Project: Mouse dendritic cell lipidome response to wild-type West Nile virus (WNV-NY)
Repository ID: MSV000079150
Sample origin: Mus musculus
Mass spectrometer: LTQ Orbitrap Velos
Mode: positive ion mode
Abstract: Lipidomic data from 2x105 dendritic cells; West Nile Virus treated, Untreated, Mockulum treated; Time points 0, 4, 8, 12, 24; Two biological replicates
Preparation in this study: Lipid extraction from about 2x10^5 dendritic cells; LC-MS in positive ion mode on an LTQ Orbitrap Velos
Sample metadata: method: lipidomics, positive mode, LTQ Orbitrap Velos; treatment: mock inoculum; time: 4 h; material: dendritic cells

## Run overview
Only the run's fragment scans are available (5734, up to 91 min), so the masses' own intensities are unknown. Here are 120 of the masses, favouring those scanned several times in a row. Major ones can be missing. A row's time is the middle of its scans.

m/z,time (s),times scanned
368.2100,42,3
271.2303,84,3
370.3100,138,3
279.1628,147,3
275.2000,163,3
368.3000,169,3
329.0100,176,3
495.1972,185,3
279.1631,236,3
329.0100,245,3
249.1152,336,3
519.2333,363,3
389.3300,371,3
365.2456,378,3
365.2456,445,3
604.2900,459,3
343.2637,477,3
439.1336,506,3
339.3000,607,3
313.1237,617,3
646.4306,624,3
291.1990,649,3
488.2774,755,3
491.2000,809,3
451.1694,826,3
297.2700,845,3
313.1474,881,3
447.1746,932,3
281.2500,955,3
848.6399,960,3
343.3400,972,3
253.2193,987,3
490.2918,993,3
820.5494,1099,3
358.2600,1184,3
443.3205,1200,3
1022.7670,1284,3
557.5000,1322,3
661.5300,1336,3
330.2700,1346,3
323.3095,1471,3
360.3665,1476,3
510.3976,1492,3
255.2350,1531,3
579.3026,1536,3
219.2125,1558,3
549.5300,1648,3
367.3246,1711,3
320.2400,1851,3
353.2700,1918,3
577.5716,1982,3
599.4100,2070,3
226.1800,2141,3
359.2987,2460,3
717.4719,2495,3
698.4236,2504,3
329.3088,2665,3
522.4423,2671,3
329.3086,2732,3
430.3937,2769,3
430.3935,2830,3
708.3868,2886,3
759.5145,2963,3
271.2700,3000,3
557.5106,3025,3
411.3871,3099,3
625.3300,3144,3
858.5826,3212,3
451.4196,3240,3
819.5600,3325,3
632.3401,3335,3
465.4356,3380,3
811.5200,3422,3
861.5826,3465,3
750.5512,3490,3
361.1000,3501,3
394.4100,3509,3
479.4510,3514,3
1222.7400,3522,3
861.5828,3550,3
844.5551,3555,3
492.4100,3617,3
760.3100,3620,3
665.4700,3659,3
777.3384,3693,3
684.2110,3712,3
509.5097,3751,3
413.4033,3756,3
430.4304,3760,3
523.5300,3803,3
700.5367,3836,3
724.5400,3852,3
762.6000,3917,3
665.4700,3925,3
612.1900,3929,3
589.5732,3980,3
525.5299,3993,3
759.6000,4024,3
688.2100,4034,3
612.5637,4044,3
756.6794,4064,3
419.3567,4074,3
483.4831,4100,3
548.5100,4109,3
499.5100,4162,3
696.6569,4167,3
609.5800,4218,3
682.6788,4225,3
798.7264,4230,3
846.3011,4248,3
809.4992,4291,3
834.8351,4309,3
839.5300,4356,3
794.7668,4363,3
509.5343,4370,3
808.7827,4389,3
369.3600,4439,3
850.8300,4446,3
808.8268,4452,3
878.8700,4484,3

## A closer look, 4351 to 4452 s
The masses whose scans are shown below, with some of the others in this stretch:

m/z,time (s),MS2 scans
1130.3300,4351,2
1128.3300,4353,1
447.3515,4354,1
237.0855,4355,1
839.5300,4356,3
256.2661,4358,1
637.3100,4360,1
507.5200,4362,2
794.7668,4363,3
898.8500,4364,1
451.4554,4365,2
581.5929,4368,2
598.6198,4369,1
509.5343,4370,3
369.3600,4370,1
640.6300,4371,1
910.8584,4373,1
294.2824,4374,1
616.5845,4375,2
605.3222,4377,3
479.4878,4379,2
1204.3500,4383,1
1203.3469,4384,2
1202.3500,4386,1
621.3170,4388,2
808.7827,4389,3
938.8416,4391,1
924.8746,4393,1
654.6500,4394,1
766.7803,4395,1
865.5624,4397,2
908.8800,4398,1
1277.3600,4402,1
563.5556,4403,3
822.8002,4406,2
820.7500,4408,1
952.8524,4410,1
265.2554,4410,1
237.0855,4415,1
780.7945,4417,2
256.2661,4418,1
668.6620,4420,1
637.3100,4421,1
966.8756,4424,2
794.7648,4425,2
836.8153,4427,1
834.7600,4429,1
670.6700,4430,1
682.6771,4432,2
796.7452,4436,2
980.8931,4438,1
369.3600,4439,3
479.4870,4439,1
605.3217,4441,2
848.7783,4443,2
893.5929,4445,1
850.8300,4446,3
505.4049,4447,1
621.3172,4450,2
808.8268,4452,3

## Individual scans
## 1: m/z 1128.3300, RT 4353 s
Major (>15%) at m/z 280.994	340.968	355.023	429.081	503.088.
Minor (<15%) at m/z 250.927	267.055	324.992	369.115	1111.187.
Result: Reads as siloxane background ion. This scan alone may not settle the call.

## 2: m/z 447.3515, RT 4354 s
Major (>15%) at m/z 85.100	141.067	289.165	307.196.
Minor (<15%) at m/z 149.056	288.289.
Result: Best ion formula, uncertain: C28H47O4+. This scan alone may not settle the call. Some main peaks are unassigned, so the spectrum may be mixed.

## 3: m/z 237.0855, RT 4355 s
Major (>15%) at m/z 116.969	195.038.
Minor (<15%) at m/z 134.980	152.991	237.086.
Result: Reads as calcium adduct ion (CaC8H21O3S+).

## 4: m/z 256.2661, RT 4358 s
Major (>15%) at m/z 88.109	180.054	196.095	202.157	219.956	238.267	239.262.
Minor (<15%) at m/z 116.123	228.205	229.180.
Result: Best ion formula, uncertain: C16H34NO+. This scan alone may not settle the call. Some main peaks are unassigned, so the spectrum may be mixed.

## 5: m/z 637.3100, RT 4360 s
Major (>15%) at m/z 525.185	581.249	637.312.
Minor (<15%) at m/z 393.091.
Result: Losses from the precursor: C4H8 to 581.249. Ranked ion formulas (unconfirmed): C29H49O15+ 0.47. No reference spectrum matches.

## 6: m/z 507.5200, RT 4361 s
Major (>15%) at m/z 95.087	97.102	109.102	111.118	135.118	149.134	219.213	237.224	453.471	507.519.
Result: Best ion formula, uncertain: C34H67O2+.
Peak assignments: m/z 95.087 C7H11+; m/z 97.102 C7H13+; m/z 109.102 C8H13+; m/z 111.118 C8H15+; m/z 135.118 C10H15+; m/z 149.134 C11H17+; m/z 219.213 C16H27+; m/z 237.224 C16H29O+; m/z 453.471 C30H61O2+ (loss of C4H6); m/z 507.519 C34H67O2+ (precursor)

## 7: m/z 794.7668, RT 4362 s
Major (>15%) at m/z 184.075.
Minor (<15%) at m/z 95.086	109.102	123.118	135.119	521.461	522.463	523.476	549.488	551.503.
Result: Low-mass fragments fit 135.119 C10H15+, 123.118 C9H15+, 109.102 C8H13+, 95.086 C7H11+. No formula scored well. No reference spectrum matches.

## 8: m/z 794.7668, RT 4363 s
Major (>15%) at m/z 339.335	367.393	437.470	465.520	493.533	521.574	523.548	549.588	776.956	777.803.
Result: Best ion formula, uncertain: C50H100NO5+.

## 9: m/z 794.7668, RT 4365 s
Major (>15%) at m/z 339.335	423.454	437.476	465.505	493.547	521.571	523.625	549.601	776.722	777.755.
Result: Best ion formula, uncertain: C50H100NO5+.

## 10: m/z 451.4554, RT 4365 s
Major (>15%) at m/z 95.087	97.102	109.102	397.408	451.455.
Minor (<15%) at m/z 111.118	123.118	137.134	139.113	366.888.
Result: Ranked ion formulas (unconfirmed): C30H59O2+ 0.77. If C30H59O2+: fragment formulas: 397.408 C26H53O2+, 139.113 C9H15O+, 137.134 C10H17+, 123.118 C9H15+, 111.118 C8H15+, 109.102 C8H13+, 97.102 C7H13+, 95.087 C7H11+. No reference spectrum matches.

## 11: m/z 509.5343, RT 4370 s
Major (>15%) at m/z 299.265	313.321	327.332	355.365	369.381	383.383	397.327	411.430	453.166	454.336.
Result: Best ion formula, uncertain: C34H69O2+. Some main peaks are unassigned, so the spectrum may be mixed.

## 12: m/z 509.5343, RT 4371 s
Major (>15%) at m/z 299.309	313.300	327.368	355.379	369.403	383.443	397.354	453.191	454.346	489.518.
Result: Best ion formula, uncertain: C34H69O2+. Some main peaks are unassigned, so the spectrum may be mixed.

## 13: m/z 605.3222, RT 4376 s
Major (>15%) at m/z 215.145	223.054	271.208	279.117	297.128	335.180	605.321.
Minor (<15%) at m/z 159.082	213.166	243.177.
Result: [M+H]+ of C33H50O6P2: Bis (2,4-di-tert-butylphenyl) pentaerythritol diphosphite, CC(C)(C)c1ccc(OP2OCC3(CO2)COP(Oc2ccc(C(C)(C)C)cc2C(C)(C)C)OC3)c(C(C)(C)C)c1, or an isomer much like it. Class: Benzene and substituted derivatives.
Peak assignments: m/z 159.082 C11H11O+; m/z 213.166 C16H21+; m/z 215.145 C15H19O+; m/z 223.054 C11H12O3P+; m/z 243.177 C17H23O+; m/z 271.208 C19H27O+; m/z 605.321 C33H51O6P2+ (precursor)
Structure candidates for C33H50O6P2 [M+H]+, most likely first: Bis (2,4-di-tert-butylphenyl) pentaerythritol diphosphite, CC(C)(C)c1ccc(OP2OCC3(CO2)COP(Oc2ccc(C(C)(C)C)cc2C(C)(C)C)OC3)c(C(C)(C)C)c1, p=0.38; none of these, p=0.62

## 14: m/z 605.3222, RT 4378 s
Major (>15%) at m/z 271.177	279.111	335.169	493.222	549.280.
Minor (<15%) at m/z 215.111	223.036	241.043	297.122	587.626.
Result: Likely Bis (2,4-di-tert-butylphenyl) pentaerythritol diphosphite, CC(C)(C)c1ccc(OP2OCC3(CO2)COP(Oc2ccc(C(C)(C)C)cc2C(C)(C)C)OC3)c(C(C)(C)C)c1 (C33H50O6P2, [M+H]+). Class: Benzene and substituted derivatives. This scan alone may not settle the call.
Peak assignments: m/z 335.169 C22H23O3+
Structure candidates for C33H50O6P2 [M+H]+, most likely first: Bis (2,4-di-tert-butylphenyl) pentaerythritol diphosphite, CC(C)(C)c1ccc(OP2OCC3(CO2)COP(Oc2ccc(C(C)(C)C)cc2C(C)(C)C)OC3)c(C(C)(C)C)c1, p=0.73; none of these, p=0.27

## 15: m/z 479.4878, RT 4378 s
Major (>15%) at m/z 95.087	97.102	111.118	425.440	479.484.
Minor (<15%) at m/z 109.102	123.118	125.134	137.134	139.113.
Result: Best ion formula, uncertain: C32H63O2+.
Peak assignments: m/z 95.087 C7H11+; m/z 97.102 C7H13+; m/z 109.102 C8H13+; m/z 111.118 C8H15+; m/z 123.118 C9H15+; m/z 125.134 C9H17+; m/z 137.134 C10H17+; m/z 139.113 C9H15O+; m/z 425.440 C28H57O2+ (loss of C4H6); m/z 479.484 C32H63O2+ (precursor)

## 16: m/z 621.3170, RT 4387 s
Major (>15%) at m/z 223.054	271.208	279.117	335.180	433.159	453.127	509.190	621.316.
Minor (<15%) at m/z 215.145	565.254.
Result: C33H51O7P2+; most likely C33H50O7P2 as [M+H]+. No structure assigned. Class: Benzene and substituted derivatives.
Peak assignments: m/z 215.145 C15H19O+; m/z 223.054 C11H12O3P+; m/z 271.208 C19H27O+; m/z 279.117 C15H20O3P+; m/z 433.159 C19H31O7P2+ (loss of C14H20); m/z 453.127 C21H27O7P2+ (loss of C12H24); m/z 509.190 C25H35O7P2+ (loss of C8H16); m/z 565.254 C29H43O7P2+ (loss of C4H8); m/z 621.316 C33H51O7P2+ (precursor)

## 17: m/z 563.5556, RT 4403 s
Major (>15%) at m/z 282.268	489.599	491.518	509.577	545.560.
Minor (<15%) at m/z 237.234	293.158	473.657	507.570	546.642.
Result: Best ion formula, uncertain: C36H71N2O2+. This scan alone may not settle the call.

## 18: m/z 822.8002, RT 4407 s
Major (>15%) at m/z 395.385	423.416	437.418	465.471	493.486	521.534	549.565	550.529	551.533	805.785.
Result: Best ion formula, uncertain: C52H104NO5+.
Peak assignments: m/z 437.418 C32H53+; m/z 465.471 C31H61O2+; m/z 521.534 C35H69O2+; m/z 549.565 C37H73O2+; m/z 550.529 C35H68NO3+

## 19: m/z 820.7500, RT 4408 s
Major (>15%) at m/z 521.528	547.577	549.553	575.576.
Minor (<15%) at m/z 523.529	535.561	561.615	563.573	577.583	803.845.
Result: Best ion formula, uncertain: C51H98NO6+. This scan alone may not settle the call.

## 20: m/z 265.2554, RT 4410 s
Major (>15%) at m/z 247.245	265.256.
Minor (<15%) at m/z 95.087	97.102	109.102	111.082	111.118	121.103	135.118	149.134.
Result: The ion is C18H33O+. Class: Fatty Acyls.
Peak assignments: m/z 95.087 C7H11+ (loss of C11H22O); m/z 97.102 C7H13+ (loss of C11H20O); m/z 109.102 C8H13+ (loss of C10H20O); m/z 111.082 C7H11O+ (loss of C11H22); m/z 111.118 C8H15+ (loss of C10H18O); m/z 121.103 C9H13+ (loss of C9H20O); m/z 135.118 C10H15+ (loss of C8H18O); m/z 149.134 C11H17+ (loss of C7H16O); m/z 247.245 C18H31+ (loss of H2O); m/z 265.256 C18H33O+ (precursor)

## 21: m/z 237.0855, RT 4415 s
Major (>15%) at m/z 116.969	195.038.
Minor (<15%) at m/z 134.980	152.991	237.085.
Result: Reads as calcium adduct ion (CaC8H21O3S+).

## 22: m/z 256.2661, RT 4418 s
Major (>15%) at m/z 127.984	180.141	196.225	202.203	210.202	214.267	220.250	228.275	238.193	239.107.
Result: Best ion formula, uncertain: C16H34NO+. Some main peaks are unassigned, so the spectrum may be mixed.

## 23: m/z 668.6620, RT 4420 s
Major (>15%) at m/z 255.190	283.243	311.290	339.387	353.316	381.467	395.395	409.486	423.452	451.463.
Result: Best ion formula, uncertain: C42H86NO4+. This scan alone may not settle the call.

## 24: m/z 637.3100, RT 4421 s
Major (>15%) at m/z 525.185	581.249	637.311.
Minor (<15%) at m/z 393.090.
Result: Losses from the precursor: C4H8 to 581.249. Ranked ion formulas (unconfirmed): C29H49O15+ 0.45. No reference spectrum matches.

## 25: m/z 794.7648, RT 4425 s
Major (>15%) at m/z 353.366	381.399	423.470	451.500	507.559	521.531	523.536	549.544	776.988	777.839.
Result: Best ion formula, uncertain: C50H100NO5+.

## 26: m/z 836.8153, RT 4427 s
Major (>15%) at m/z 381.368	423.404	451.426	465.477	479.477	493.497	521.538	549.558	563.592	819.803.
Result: Best ion formula, uncertain: C53H106NO5+.

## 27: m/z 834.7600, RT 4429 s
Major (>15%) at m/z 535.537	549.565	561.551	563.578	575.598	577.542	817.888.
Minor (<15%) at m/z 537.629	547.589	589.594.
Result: Best ion formula, uncertain: C52H100NO6+.

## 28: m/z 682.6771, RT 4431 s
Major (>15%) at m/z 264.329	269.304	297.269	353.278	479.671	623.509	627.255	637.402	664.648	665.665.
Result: Best ion formula, uncertain: C43H88NO4+.

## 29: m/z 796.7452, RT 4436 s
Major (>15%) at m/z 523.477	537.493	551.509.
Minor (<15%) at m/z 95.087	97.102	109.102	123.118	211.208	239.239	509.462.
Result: triacylglycerol; TG 46:0; C49H94O6; [M+NH4]+.
Peak assignments: m/z 95.087 C7H11+; m/z 97.102 C7H13+; m/z 109.102 C8H13+; m/z 123.118 C9H15+; m/z 211.208 C14H27O+; m/z 239.239 C16H31O+; m/z 509.462 C32H61O4+; m/z 523.477 C33H63O4+; m/z 537.493 C34H65O4+; m/z 551.509 C35H67O4+

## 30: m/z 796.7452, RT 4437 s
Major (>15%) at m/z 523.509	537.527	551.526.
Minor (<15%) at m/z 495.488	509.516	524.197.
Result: The ion is C49H98NO6+. This scan alone may not settle the call.

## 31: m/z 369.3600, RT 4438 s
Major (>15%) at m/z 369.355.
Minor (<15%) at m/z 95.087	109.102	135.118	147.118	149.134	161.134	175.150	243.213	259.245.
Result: Low-mass fragments fit 161.134 C12H17+, 149.134 C11H17+, 147.118 C11H15+, 135.118 C10H15+, 109.102 C8H13+, 95.087 C7H11+. No formula scored well. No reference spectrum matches.

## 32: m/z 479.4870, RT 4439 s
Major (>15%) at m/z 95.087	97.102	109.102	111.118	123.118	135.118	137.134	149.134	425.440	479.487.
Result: Best ion formula, uncertain: C32H63O2+.
Peak assignments: m/z 95.087 C7H11+; m/z 97.102 C7H13+; m/z 109.102 C8H13+; m/z 111.118 C8H15+; m/z 123.118 C9H15+; m/z 135.118 C10H15+; m/z 137.134 C10H17+; m/z 149.134 C11H17+; m/z 425.440 C28H57O2+ (loss of C4H6); m/z 479.487 C32H63O2+ (precursor)

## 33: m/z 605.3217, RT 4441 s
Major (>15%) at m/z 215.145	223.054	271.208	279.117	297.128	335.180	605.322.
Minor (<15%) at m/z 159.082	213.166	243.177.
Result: [M+H]+ of C33H50O6P2: Bis (2,4-di-tert-butylphenyl) pentaerythritol diphosphite, CC(C)(C)c1ccc(OP2OCC3(CO2)COP(Oc2ccc(C(C)(C)C)cc2C(C)(C)C)OC3)c(C(C)(C)C)c1, or an isomer much like it.
Peak assignments: m/z 159.082 C11H11O+; m/z 213.166 C16H21+; m/z 215.145 C15H19O+; m/z 223.054 C11H12O3P+; m/z 243.177 C17H23O+; m/z 271.208 C19H27O+; m/z 279.117 C15H20O3P+; m/z 605.322 C33H51O6P2+ (precursor)
Structure candidates for C33H50O6P2 [M+H]+, most likely first: Bis (2,4-di-tert-butylphenyl) pentaerythritol diphosphite, CC(C)(C)c1ccc(OP2OCC3(CO2)COP(Oc2ccc(C(C)(C)C)cc2C(C)(C)C)OC3)c(C(C)(C)C)c1, p=0.38; none of these, p=0.62

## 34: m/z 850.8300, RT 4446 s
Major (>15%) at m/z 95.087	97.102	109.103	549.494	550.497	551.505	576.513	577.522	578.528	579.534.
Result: Best ion formula, uncertain: C54H108NO5+.

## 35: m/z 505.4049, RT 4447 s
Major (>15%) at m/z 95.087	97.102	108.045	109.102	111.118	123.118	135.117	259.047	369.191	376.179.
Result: Best ion formula, uncertain: C30H53N2O4+. This scan alone may not settle the call.
Peak assignments: m/z 95.087 C7H11+; m/z 97.102 C7H13+; m/z 108.045 C6H6NO+; m/z 109.102 C8H13+; m/z 111.118 C8H15+; m/z 123.118 C9H15+

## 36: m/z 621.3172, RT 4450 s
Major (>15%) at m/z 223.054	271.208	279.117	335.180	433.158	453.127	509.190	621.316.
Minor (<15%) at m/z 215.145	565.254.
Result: C33H51O7P2+; most likely C33H50O7P2 as [M+H]+. No structure assigned.
Peak assignments: m/z 215.145 C15H19O+; m/z 223.054 C11H12O3P+; m/z 271.208 C19H27O+; m/z 433.158 C19H31O7P2+ (loss of C14H20); m/z 453.127 C21H27O7P2+ (loss of C12H24); m/z 509.190 C25H35O7P2+ (loss of C8H16); m/z 565.254 C29H43O7P2+ (loss of C4H8); m/z 621.316 C33H51O7P2+ (precursor)

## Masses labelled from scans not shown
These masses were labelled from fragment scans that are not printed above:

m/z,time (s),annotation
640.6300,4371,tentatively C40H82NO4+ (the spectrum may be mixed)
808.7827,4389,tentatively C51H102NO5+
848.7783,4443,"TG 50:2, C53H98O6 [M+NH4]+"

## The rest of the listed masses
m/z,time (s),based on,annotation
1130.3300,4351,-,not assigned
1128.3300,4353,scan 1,probably a siloxane background ion
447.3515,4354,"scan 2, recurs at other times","tentatively C28H47O4+ (the spectrum may be mixed) (perhaps background, or a peak's tail)"
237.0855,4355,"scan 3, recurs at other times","probably a calcium adduct ion (perhaps background, or a peak's tail)"
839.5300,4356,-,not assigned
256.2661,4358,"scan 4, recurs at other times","tentatively C16H34NO+ (the spectrum may be mixed) (perhaps background, or a peak's tail)"
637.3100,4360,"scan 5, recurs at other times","not assigned (perhaps background, or a peak's tail)"
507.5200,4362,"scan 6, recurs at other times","tentatively C34H67O2+ (perhaps background, or a peak's tail)"
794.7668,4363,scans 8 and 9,tentatively C50H100NO5+
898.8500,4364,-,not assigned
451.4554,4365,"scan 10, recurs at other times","not assigned (perhaps background, or a peak's tail)"
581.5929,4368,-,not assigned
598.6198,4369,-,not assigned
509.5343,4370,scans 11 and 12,tentatively C34H69O2+ (the spectrum may be mixed)
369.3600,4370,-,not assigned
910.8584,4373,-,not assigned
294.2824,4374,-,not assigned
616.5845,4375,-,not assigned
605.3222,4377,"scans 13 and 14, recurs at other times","Bis (2,4-di-tert-butylphenyl) pentaerythritol diphosphite or an isomer, C33H50O6P2 [M+H]+, usually a lab contaminant (perhaps background, or a peak's tail)"
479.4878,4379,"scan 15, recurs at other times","tentatively C32H63O2+ (perhaps background, or a peak's tail)"
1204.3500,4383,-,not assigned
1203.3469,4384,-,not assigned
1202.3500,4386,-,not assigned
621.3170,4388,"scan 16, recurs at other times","probably C33H50O7P2 [M+H]+ (perhaps background, or a peak's tail)"
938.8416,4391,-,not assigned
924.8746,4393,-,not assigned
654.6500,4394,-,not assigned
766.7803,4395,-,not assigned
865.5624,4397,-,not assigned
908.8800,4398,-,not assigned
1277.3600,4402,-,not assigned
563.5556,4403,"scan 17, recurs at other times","tentatively C36H71N2O2+ (perhaps background, or a peak's tail)"
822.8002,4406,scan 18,tentatively C52H104NO5+
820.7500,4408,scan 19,tentatively C51H98NO6+
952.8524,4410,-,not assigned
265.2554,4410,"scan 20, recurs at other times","C18H33O+ (perhaps background, or a peak's tail)"
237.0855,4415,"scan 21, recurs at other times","probably a calcium adduct ion (perhaps background, or a peak's tail)"
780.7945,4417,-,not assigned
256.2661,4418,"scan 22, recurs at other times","tentatively C16H34NO+ (the spectrum may be mixed) (perhaps background, or a peak's tail)"
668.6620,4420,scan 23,tentatively C42H86NO4+
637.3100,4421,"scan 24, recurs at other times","not assigned (perhaps background, or a peak's tail)"
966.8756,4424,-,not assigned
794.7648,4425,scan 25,tentatively C50H100NO5+
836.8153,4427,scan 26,tentatively C53H106NO5+
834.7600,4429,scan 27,tentatively C52H100NO6+
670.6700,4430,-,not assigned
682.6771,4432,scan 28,tentatively C43H88NO4+
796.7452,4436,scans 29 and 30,"TG 46:0, C49H94O6 [M+NH4]+"
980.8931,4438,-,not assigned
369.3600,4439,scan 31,not assigned
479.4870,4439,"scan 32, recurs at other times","tentatively C32H63O2+ (perhaps background, or a peak's tail)"
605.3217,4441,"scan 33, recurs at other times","Bis (2,4-di-tert-butylphenyl) pentaerythritol diphosphite or an isomer, C33H50O6P2 [M+H]+, usually a lab contaminant (perhaps background, or a peak's tail)"
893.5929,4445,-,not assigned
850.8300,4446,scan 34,tentatively C54H108NO5+
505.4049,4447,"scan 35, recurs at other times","tentatively C30H53N2O4+ (perhaps background, or a peak's tail)"
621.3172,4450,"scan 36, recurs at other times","probably C33H50O7P2 [M+H]+ (perhaps background, or a peak's tail)"
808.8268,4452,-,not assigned